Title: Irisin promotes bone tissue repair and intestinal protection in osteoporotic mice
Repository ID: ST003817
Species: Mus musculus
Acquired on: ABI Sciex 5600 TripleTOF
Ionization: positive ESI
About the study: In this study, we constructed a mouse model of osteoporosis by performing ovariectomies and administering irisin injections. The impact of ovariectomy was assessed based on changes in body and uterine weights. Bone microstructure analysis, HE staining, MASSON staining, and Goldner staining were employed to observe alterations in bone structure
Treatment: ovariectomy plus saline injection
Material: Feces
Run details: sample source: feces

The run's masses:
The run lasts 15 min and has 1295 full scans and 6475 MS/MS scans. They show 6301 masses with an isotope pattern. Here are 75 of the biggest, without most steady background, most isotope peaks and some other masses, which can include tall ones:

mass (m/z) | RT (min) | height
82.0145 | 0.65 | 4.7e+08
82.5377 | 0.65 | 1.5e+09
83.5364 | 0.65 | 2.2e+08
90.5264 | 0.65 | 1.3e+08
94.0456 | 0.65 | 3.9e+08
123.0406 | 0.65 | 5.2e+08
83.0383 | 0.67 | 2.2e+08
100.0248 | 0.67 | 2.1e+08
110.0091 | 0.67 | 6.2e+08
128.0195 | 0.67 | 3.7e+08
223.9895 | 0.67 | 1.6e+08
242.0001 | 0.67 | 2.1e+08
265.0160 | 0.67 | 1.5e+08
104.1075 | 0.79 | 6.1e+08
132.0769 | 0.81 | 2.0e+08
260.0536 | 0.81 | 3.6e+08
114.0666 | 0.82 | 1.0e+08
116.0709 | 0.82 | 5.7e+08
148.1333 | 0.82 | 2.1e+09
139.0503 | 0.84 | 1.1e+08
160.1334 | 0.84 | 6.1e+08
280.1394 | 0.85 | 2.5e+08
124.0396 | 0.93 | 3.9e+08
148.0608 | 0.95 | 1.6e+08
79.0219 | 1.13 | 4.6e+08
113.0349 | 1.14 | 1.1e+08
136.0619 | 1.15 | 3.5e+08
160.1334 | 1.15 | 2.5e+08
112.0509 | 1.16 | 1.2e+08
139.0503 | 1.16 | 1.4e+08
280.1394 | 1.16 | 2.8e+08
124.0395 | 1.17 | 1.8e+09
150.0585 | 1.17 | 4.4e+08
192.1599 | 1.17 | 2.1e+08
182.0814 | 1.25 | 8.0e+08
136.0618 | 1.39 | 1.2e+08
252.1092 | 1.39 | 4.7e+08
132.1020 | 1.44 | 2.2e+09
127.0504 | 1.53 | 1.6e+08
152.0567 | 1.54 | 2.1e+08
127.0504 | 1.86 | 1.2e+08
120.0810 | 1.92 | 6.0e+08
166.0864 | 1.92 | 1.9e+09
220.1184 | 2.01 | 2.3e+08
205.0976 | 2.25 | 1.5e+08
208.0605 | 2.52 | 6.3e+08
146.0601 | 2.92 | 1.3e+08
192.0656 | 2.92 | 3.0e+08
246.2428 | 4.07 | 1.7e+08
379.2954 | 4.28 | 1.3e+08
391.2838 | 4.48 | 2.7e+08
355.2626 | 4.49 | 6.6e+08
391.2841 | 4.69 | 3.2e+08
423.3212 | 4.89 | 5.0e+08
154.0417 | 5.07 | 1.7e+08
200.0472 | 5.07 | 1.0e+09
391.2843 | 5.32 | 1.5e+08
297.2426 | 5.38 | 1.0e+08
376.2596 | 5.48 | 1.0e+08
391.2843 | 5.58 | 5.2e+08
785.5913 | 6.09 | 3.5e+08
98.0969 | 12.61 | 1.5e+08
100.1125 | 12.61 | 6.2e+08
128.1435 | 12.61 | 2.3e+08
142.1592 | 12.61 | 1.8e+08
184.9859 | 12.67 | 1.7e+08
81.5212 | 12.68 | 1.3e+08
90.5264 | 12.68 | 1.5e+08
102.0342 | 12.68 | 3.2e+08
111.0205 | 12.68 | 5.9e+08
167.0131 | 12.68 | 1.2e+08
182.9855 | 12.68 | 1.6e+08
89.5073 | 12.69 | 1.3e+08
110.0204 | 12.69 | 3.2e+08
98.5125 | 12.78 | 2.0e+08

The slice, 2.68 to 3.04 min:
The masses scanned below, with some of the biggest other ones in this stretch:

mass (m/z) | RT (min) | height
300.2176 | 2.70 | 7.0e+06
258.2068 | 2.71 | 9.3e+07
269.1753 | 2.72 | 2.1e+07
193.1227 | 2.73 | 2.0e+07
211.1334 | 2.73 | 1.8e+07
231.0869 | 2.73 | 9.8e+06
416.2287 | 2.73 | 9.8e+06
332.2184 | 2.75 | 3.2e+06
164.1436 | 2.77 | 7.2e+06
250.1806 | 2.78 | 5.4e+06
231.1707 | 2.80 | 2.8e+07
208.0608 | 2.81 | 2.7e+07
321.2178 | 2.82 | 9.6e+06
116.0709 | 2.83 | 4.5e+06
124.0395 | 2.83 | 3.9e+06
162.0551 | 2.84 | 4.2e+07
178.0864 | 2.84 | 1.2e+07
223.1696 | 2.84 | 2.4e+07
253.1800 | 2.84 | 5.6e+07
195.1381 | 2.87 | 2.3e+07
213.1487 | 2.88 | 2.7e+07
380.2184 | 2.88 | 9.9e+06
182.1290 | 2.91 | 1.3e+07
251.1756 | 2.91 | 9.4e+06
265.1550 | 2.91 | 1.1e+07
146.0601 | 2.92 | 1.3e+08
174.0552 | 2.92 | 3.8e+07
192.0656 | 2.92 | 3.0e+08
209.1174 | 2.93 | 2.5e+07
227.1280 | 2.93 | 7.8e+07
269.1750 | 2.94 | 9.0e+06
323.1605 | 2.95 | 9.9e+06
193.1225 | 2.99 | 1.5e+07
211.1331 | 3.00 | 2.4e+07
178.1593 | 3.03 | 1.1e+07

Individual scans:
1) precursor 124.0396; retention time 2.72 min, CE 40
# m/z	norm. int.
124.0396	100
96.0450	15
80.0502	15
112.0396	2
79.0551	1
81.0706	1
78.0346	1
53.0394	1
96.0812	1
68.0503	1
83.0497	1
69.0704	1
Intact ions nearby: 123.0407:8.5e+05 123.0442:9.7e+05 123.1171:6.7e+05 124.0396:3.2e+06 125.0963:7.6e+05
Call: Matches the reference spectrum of nicotinic acid. Formula C6H5NO2, ion [M+H]+, structure O=C(O)c1cccnc1. Could also be Isonicotinic acid (O=C(O)c1ccncc1). (Organoheterocyclic compounds / Pyridines and derivatives).
Fragment ions:
53.0394: C4H5+ loss of C2HNO2
68.0503: C4H6N+ loss of C2O2
78.0346: C5H4N+ loss of CH2O2
80.0502: C5H6N+ loss of CO2
96.0450: C5H6NO+ loss of CO
124.0396: C6H6NO2+ (precursor)

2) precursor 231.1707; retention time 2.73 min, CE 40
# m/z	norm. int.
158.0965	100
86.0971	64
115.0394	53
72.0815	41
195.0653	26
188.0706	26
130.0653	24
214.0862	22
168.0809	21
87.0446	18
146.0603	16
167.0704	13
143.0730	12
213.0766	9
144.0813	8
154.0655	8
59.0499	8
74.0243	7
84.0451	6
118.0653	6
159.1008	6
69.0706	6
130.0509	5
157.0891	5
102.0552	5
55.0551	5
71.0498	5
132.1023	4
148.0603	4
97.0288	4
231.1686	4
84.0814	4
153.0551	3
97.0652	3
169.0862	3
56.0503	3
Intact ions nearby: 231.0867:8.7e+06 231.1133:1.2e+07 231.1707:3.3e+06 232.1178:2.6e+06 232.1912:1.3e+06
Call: Ion formula C11H23N2O3+; adduct and structure open. A better scan would help confirm this. Much of the strong signal is not assigned to this ion. The spectrum may be mixed.

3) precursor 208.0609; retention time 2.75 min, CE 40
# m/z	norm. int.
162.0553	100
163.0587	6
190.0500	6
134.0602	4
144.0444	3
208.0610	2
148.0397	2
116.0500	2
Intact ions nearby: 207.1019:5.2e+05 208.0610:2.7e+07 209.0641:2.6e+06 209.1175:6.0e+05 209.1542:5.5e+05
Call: Ion C10H10NO4+, likely [M+H]+ of C10H9NO4; structure open.
Candidates for C10H9NO4 [M+H]+, with the chance of each:
2-(6-hydroxy-2-oxo-1,3-dihydroindol-3-yl)acetic acid, O=C(O)CC1C(=O)Nc2cc(O)ccc21 0.08
2-(7-hydroxy-2-oxo-1,3-dihydroindol-3-yl)acetic acid, O=C(O)CC1C(=O)Nc2c(O)cccc21 0.07
2-(5-hydroxy-2-oxo-1,3-dihydroindol-3-yl)acetic acid, O=C(O)CC1C(=O)Nc2ccc(O)cc21 (in silico) 0.05
other 0.80
Fragment ions:
134.0602: C8H8NO+ loss of C2H2O3
162.0553: C9H8NO2+ loss of CH2O2
190.0500: C10H8NO3+ loss of H2O
208.0610: C10H10NO4+ (precursor)

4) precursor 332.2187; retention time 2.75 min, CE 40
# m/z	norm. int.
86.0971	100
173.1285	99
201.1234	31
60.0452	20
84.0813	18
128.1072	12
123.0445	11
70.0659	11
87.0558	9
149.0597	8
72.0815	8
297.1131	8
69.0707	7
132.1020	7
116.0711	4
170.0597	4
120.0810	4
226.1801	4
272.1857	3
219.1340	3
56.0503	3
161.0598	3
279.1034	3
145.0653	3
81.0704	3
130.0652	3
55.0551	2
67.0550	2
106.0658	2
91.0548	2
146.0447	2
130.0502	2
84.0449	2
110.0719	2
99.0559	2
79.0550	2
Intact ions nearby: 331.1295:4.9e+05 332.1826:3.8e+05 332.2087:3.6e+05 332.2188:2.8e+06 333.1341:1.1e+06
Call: Ion C15H30N3O5+, likely [M+H]+ of C15H29N3O5; structure open. Likely class: Carboxylic acids and derivatives.
Candidates for C15H29N3O5 [M+H]+, with the chance of each:
Ser-Ile-Ile, CCC(C)C(NC(=O)C(NC(=O)C(N)CO)C(C)CC)C(=O)O 0.16
Ser-Ile-Leu, CCC(C)C(NC(=O)C(N)CO)C(=O)NC(CC(C)C)C(=O)O 0.10
Ser-Leu-Leu, CC(C)CC(NC(=O)C(CC(C)C)NC(=O)C(N)CO)C(=O)O 0.04
Ser-Leu-Ile, CCC(C)C(NC(=O)C(CC(C)C)NC(=O)C(N)CO)C(=O)O 0.04
other 0.66
Fragment ions:
60.0452: C2H6NO+
69.0707: C5H9+
70.0659: C4H8N+
72.0815: C4H10N+
84.0813: C5H10N+
86.0971: C5H12N+
87.0558: C3H7N2O+
116.0711: C5H10NO2+
123.0445: C7H7O2+
128.1072: C7H14NO+
132.1020: C6H14NO2+
149.0597: C9H9O2+
173.1285: C8H17N2O2+ loss of C7H13NO3
201.1234: C9H17N2O3+ loss of C6H13NO2

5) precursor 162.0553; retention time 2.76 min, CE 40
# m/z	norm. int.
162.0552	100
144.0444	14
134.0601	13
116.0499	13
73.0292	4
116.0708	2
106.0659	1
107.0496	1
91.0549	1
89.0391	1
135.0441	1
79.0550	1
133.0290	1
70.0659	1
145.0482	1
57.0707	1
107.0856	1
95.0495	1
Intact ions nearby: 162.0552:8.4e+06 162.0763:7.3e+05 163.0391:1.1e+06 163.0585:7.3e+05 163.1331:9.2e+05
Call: Ion formula C9H8NO2+; adduct and structure open. Likely class: Quinolines and derivatives. Possibly formed in the source.
Fragment ions:
73.0292: C3H5O2+ loss of C6H3N
79.0550: C6H7+ loss of C3HNO2
89.0391: C7H5+ loss of C2H3NO2
91.0549: C7H7+ loss of C2HNO2
106.0659: C7H8N+ loss of C2O2
107.0496: C7H7O+ loss of C2HNO
116.0499: C8H6N+ loss of CH2O2
133.0290: C8H5O2+ loss of CH3N
134.0601: C8H8NO+ loss of CO
135.0441: C8H7O2+ loss of HCN
144.0444: C9H6NO+ loss of H2O
162.0552: C9H8NO2+ (precursor)

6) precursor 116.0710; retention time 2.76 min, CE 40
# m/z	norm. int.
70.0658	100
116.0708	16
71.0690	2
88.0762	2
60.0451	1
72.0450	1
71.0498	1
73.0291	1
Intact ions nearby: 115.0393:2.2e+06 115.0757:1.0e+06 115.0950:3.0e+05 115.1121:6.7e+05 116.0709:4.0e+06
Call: C5H9NO2, seen as [M+H]+; assigned to Proline, O=C(O)C1CCCN1. Likely class: Carboxylic acids and derivatives.
Candidates for C5H9NO2 [M+H]+, with the chance of each:
Proline, O=C(O)C1CCCN1 0.91
other 0.09
Fragment ions:
70.0658: C4H8N+ pyrrolinium (proline/pyrrolidine immonium)
116.0708: C5H10NO2+ (precursor)

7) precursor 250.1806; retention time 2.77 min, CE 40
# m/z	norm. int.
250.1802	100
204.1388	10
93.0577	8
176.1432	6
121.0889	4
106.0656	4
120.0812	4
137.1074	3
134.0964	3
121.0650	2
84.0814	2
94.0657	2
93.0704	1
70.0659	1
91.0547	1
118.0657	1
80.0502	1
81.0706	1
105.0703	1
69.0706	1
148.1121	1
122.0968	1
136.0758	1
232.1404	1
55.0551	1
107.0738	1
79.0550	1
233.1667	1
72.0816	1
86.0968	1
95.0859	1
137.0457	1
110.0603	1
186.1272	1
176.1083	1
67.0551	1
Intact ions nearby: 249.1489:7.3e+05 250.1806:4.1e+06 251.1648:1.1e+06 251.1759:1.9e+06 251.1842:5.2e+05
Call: Best ion formula, uncertain: C15H24NO2+.
Fragment ions:
55.0551: C4H7+ loss of C11H17NO2
67.0551: C5H7+ loss of C10H17NO2
69.0706: C5H9+ loss of C10H15NO2
70.0659: C4H8N+ loss of C11H16O2
72.0816: C4H10N+ loss of C11H14O2
79.0550: C6H7+ loss of C9H17NO2
80.0502: C5H6N+ loss of C10H18O2
81.0706: C6H9+ loss of C9H15NO2
84.0814: C5H10N+ loss of C10H14O2
86.0968: C5H12N+ loss of C10H12O2
91.0547: C7H7+ loss of C8H17NO2
93.0577: C6H7N+•
93.0704: C7H9+ loss of C8H15NO2
94.0657: C6H8N+ loss of C9H16O2
95.0859: C7H11+ loss of C8H13NO2
105.0703: C8H9+ loss of C7H15NO2
106.0656: C7H8N+ loss of C8H16O2
110.0603: C6H8NO+ loss of C9H16O
118.0657: C8H8N+ loss of C7H16O2
120.0812: C8H10N+ loss of C7H14O2
121.0650: C8H9O+ loss of C7H15NO
121.0889: C8H11N+•
122.0968: C8H12N+ loss of C7H12O2
134.0964: C9H12N+ loss of C6H12O2
136.0758: C8H10NO+ loss of C7H14O
148.1121: C10H14N+ loss of C5H10O2
176.1083: C11H14NO+ loss of C4H10O
176.1432: C12H18N+ loss of C3H6O2
204.1388: C13H18NO+ loss of C2H6O
250.1802: C15H24NO2+ (precursor)

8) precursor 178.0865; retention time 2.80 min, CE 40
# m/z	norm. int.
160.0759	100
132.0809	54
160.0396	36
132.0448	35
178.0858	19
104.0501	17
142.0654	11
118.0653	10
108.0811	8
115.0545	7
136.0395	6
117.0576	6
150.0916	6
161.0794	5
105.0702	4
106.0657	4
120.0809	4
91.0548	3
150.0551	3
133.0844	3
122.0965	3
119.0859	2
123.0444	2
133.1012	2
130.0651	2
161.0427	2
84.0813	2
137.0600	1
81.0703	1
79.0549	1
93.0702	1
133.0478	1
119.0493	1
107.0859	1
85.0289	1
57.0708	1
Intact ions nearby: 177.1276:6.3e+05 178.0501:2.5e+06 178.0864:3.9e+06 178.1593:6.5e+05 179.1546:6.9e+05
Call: Ion C10H12NO2+, likely [M+H]+ of C10H11NO2; structure open.
Candidates for C10H11NO2 [M+H]+, with the chance of each:
3-(2-hydroxyethyl)-1,3-dihydroindol-2-one, O=C1Nc2ccccc2C1CCO 0.09
3-hydroxy-1,3,4,5-tetrahydro-1-benzazepin-2-one, O=C1Nc2ccccc2CCC1O 0.08
3a-Hydroxyfuroindoline, OC12CCOC1Nc1ccccc12 0.04
CC1c2ccccc2NC(=O)C1O (in silico) 0.03
other 0.76
Fragment ions:
104.0501: C7H6N+ loss of C3H6O2
105.0702: C8H9+ loss of C2H3NO2
106.0657: C7H8N+ loss of C3H4O2
108.0811: C7H10N+ loss of C3H2O2
115.0545: C9H7+ loss of CH5NO2
118.0653: C8H8N+ loss of C2H4O2
132.0448: C8H6NO+ loss of C2H6O
132.0809: C9H10N+ loss of CH2O2
136.0395: C7H6NO2+ loss of C3H6
142.0654: C10H8N+ loss of 2 H2O
150.0916: C9H12NO+ loss of CO
160.0759: C10H10NO+ loss of H2O
178.0858: C10H12NO2+ (precursor)

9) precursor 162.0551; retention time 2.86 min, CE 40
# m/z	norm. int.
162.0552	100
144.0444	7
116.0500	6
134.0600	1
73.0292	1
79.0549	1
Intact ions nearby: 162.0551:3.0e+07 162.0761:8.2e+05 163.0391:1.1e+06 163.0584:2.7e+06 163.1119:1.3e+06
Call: Ion formula C9H8NO2+; adduct and structure open.
Fragment ions:
73.0292: C3H5O2+ loss of C6H3N
79.0549: C6H7+ loss of C3HNO2
116.0500: C8H6N+ loss of CH2O2
134.0600: C8H8NO+ loss of CO
144.0444: C9H6NO+ loss of H2O
162.0552: C9H8NO2+ (precursor)

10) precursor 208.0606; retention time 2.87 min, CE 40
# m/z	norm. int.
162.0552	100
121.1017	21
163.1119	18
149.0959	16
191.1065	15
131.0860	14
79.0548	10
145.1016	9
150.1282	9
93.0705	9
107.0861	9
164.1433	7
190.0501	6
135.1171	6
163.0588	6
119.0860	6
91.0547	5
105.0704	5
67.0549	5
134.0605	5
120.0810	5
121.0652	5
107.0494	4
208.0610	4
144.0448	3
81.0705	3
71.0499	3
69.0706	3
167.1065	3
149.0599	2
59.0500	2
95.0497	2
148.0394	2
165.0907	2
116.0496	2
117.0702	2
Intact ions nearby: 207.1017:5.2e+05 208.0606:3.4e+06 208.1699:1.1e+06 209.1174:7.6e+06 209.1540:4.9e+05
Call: Ion formula C10H10NO4+; adduct and structure open.
Fragment ions:
67.0549: C5H7+ loss of C5H3NO4
79.0548: C6H7+ loss of C4H3NO4
91.0547: C7H7+ loss of C3H3NO4
93.0705: C7H9+ loss of C3HNO4
105.0704: C8H9+ loss of C2HNO4
120.0810: C8H10N+ loss of C2O4
121.0652: C8H9O+ loss of C2HNO3
134.0605: C8H8NO+ loss of C2H2O3
162.0552: C9H8NO2+ loss of CH2O2
190.0501: C10H8NO3+ loss of H2O
208.0610: C10H10NO4+ (precursor)

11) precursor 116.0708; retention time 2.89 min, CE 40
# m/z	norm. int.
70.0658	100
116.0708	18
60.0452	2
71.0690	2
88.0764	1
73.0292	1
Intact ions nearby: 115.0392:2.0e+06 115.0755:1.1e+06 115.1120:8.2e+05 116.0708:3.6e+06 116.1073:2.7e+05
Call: Ion formula C5H10NO2+; adduct and structure open. Likely class: Carboxylic acids and derivatives. Possibly formed in the source.
Fragment ions:
70.0658: C4H8N+ loss of CH2O2
116.0708: C5H10NO2+ (precursor)

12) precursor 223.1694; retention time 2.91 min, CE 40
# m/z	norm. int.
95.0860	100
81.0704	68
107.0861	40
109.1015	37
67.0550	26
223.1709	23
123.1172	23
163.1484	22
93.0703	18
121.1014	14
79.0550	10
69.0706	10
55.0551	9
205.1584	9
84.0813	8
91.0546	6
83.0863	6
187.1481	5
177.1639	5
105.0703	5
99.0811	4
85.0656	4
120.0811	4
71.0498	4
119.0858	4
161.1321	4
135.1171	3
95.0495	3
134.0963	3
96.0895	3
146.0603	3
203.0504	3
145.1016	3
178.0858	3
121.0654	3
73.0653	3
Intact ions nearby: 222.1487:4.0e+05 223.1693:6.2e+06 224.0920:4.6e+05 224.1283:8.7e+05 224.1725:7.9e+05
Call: Ion formula C14H23O2+; adduct and structure open.
Fragment ions:
55.0551: C4H7+ loss of C10H16O2
67.0550: C5H7+ loss of C9H16O2
69.0706: C5H9+ loss of C9H14O2
71.0498: C4H7O+ loss of C10H16O
79.0550: C6H7+ loss of C8H16O2
81.0704: C6H9+ loss of C8H14O2
83.0863: C6H11+ loss of C8H12O2
85.0656: C5H9O+ loss of C9H14O
91.0546: C7H7+ loss of C7H16O2
93.0703: C7H9+ loss of C7H14O2
95.0860: C7H11+ loss of C7H12O2
99.0811: C6H11O+ loss of C8H12O
105.0703: C8H9+ loss of C6H14O2
107.0861: C8H11+ loss of C6H12O2
109.1015: C8H13+ loss of C6H10O2
119.0858: C9H11+ loss of C5H12O2
121.1014: C9H13+ loss of C5H10O2
123.1172: C9H15+ loss of C5H8O2
163.1484: C12H19+ loss of C2H4O2
177.1639: C13H21+ loss of CH2O2
187.1481: C14H19+ loss of 2 H2O
223.1709: C14H23O2+ (precursor)

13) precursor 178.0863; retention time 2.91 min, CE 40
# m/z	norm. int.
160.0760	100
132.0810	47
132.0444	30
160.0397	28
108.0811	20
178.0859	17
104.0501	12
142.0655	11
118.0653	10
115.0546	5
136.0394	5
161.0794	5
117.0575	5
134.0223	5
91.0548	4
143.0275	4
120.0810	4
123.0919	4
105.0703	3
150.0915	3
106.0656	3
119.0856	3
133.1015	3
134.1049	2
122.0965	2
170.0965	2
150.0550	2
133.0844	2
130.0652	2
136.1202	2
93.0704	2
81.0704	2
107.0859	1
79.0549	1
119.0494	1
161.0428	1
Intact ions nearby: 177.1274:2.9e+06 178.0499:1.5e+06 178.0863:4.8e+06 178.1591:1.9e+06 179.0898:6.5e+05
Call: Ion C10H12NO2+, likely [M+H]+ of C10H11NO2; structure open.
Candidates for C10H11NO2 [M+H]+, with the chance of each:
3-(2-hydroxyethyl)-1,3-dihydroindol-2-one, O=C1Nc2ccccc2C1CCO 0.09
3-hydroxy-1,3,4,5-tetrahydro-1-benzazepin-2-one, O=C1Nc2ccccc2CCC1O 0.08
3a-Hydroxyfuroindoline, OC12CCOC1Nc1ccccc12 0.04
CC1c2ccccc2NC(=O)C1O (in silico) 0.03
other 0.76
Fragment ions:
91.0548: C7H7+ loss of C3H5NO2
104.0501: C7H6N+ loss of C3H6O2
108.0811: C7H10N+ loss of C3H2O2
115.0546: C9H7+ loss of CH5NO2
118.0653: C8H8N+ loss of C2H4O2
132.0444: C8H6NO+ loss of C2H6O
132.0810: C9H10N+ loss of CH2O2
136.0394: C7H6NO2+ loss of C3H6
142.0655: C10H8N+ loss of 2 H2O
160.0760: C10H10NO+ loss of H2O
178.0859: C10H12NO2+ (precursor)

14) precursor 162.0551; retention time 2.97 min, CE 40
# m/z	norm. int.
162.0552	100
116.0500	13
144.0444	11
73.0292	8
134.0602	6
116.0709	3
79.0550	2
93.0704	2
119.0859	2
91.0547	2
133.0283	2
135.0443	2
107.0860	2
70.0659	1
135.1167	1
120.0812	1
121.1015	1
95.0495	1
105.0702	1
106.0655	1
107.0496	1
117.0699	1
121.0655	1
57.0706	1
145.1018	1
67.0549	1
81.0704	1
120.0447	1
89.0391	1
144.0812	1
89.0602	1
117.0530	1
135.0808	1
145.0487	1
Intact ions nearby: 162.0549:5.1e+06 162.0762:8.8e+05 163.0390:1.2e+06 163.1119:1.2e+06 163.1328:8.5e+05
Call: Ion C9H8NO2+, likely [M+H]+ of C9H7NO2; structure open.
Candidates for C9H7NO2 [M+H]+, with the chance of each:
2-hydroxy-1H-cyclohepta[b]pyrrol-8-one, O=c1ccccc2cc(O)[nH]c12 0.05
4,6-Dihydroxyquinoline, O=c1cc[nH]c2ccc(O)cc12 0.04
Quinoline-4,8-diol, Oc1ccnc2c(O)cccc12 0.04
1,5-isoquinolinediol, O=c1[nH]ccc2c(O)cccc12 0.03
other 0.84
Fragment ions:
73.0292: C3H5O2+ loss of C6H3N
79.0550: C6H7+ loss of C3HNO2
89.0391: C7H5+ loss of C2H3NO2
91.0547: C7H7+ loss of C2HNO2
95.0495: C6H7O+ loss of C3HNO
106.0655: C7H8N+ loss of C2O2
107.0496: C7H7O+ loss of C2HNO
116.0500: C8H6N+ loss of CH2O2
120.0447: C7H6NO+ loss of C2H2O
133.0283: C8H5O2+ loss of CH3N
134.0602: C8H8NO+ loss of CO
135.0443: C8H7O2+ loss of HCN
144.0444: C9H6NO+ loss of H2O
162.0552: C9H8NO2+ (precursor)

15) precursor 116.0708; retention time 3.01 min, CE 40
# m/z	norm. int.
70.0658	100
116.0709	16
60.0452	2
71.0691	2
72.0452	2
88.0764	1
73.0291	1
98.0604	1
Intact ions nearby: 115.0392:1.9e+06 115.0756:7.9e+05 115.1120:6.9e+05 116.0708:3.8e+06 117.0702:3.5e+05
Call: Ion formula C5H10NO2+; adduct and structure open. Likely class: Carboxylic acids and derivatives.
Fragment ions:
70.0658: C4H8N+ loss of CH2O2
116.0709: C5H10NO2+ (precursor)

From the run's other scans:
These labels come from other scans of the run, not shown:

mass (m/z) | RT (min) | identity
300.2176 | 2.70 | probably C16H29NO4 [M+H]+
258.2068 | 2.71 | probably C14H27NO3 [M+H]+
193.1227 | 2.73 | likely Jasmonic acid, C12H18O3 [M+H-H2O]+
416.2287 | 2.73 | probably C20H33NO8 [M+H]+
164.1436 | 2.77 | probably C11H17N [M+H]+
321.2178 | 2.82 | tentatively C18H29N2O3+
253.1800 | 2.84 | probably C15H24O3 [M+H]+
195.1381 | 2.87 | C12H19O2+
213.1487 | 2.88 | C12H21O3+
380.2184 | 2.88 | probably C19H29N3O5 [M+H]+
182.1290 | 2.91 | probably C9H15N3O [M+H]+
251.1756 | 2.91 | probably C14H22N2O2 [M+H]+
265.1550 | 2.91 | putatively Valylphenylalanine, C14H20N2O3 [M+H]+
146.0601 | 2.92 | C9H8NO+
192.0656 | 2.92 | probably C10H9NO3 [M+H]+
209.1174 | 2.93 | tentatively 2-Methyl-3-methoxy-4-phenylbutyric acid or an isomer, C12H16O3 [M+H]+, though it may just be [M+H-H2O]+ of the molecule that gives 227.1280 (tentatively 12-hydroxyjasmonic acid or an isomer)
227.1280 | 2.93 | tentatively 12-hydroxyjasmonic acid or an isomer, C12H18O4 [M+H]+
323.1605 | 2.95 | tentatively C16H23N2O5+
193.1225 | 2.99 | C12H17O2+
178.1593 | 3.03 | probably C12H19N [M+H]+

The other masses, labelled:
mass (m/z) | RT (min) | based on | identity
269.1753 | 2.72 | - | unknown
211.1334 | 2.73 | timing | probably [M+H]+ of the molecule that gives 193.1227 (likely Jasmonic acid)
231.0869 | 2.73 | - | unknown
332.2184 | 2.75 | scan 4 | probably C15H29N3O5 [M+H]+
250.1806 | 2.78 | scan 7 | tentatively C15H24NO2+
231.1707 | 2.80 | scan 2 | probably C11H23N2O3+ (the spectrum may be mixed)
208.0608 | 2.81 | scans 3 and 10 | probably C10H9NO4 [M+H]+
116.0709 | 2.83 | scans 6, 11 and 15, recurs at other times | Proline, C5H9NO2 [M+H]+ (perhaps background, or a peak's tail)
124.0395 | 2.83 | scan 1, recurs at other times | putatively nicotinic acid or an isomer, C6H5NO2 [M+H]+ (perhaps background, or a peak's tail)
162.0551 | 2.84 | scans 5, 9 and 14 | probably C9H7NO2 [M+H]+
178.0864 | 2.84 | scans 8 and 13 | probably C10H11NO2 [M+H]+
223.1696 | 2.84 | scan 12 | C14H23O2+
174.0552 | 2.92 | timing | probably [M+H-H2O]+ of the molecule that gives 192.0656 (C10H9NO3)
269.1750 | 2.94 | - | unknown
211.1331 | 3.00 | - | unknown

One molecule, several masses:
- At 2.73 min, 2 masses probably come from one molecule, likely Jasmonic acid (C12H18O3): 193.1227 [M+H-H2O]+ and 211.1334 [M+H]+.
- At 2.92 min, 2 masses probably come from one molecule, C10H9NO3: 192.0656 [M+H]+ and 174.0552 [M+H-H2O]+.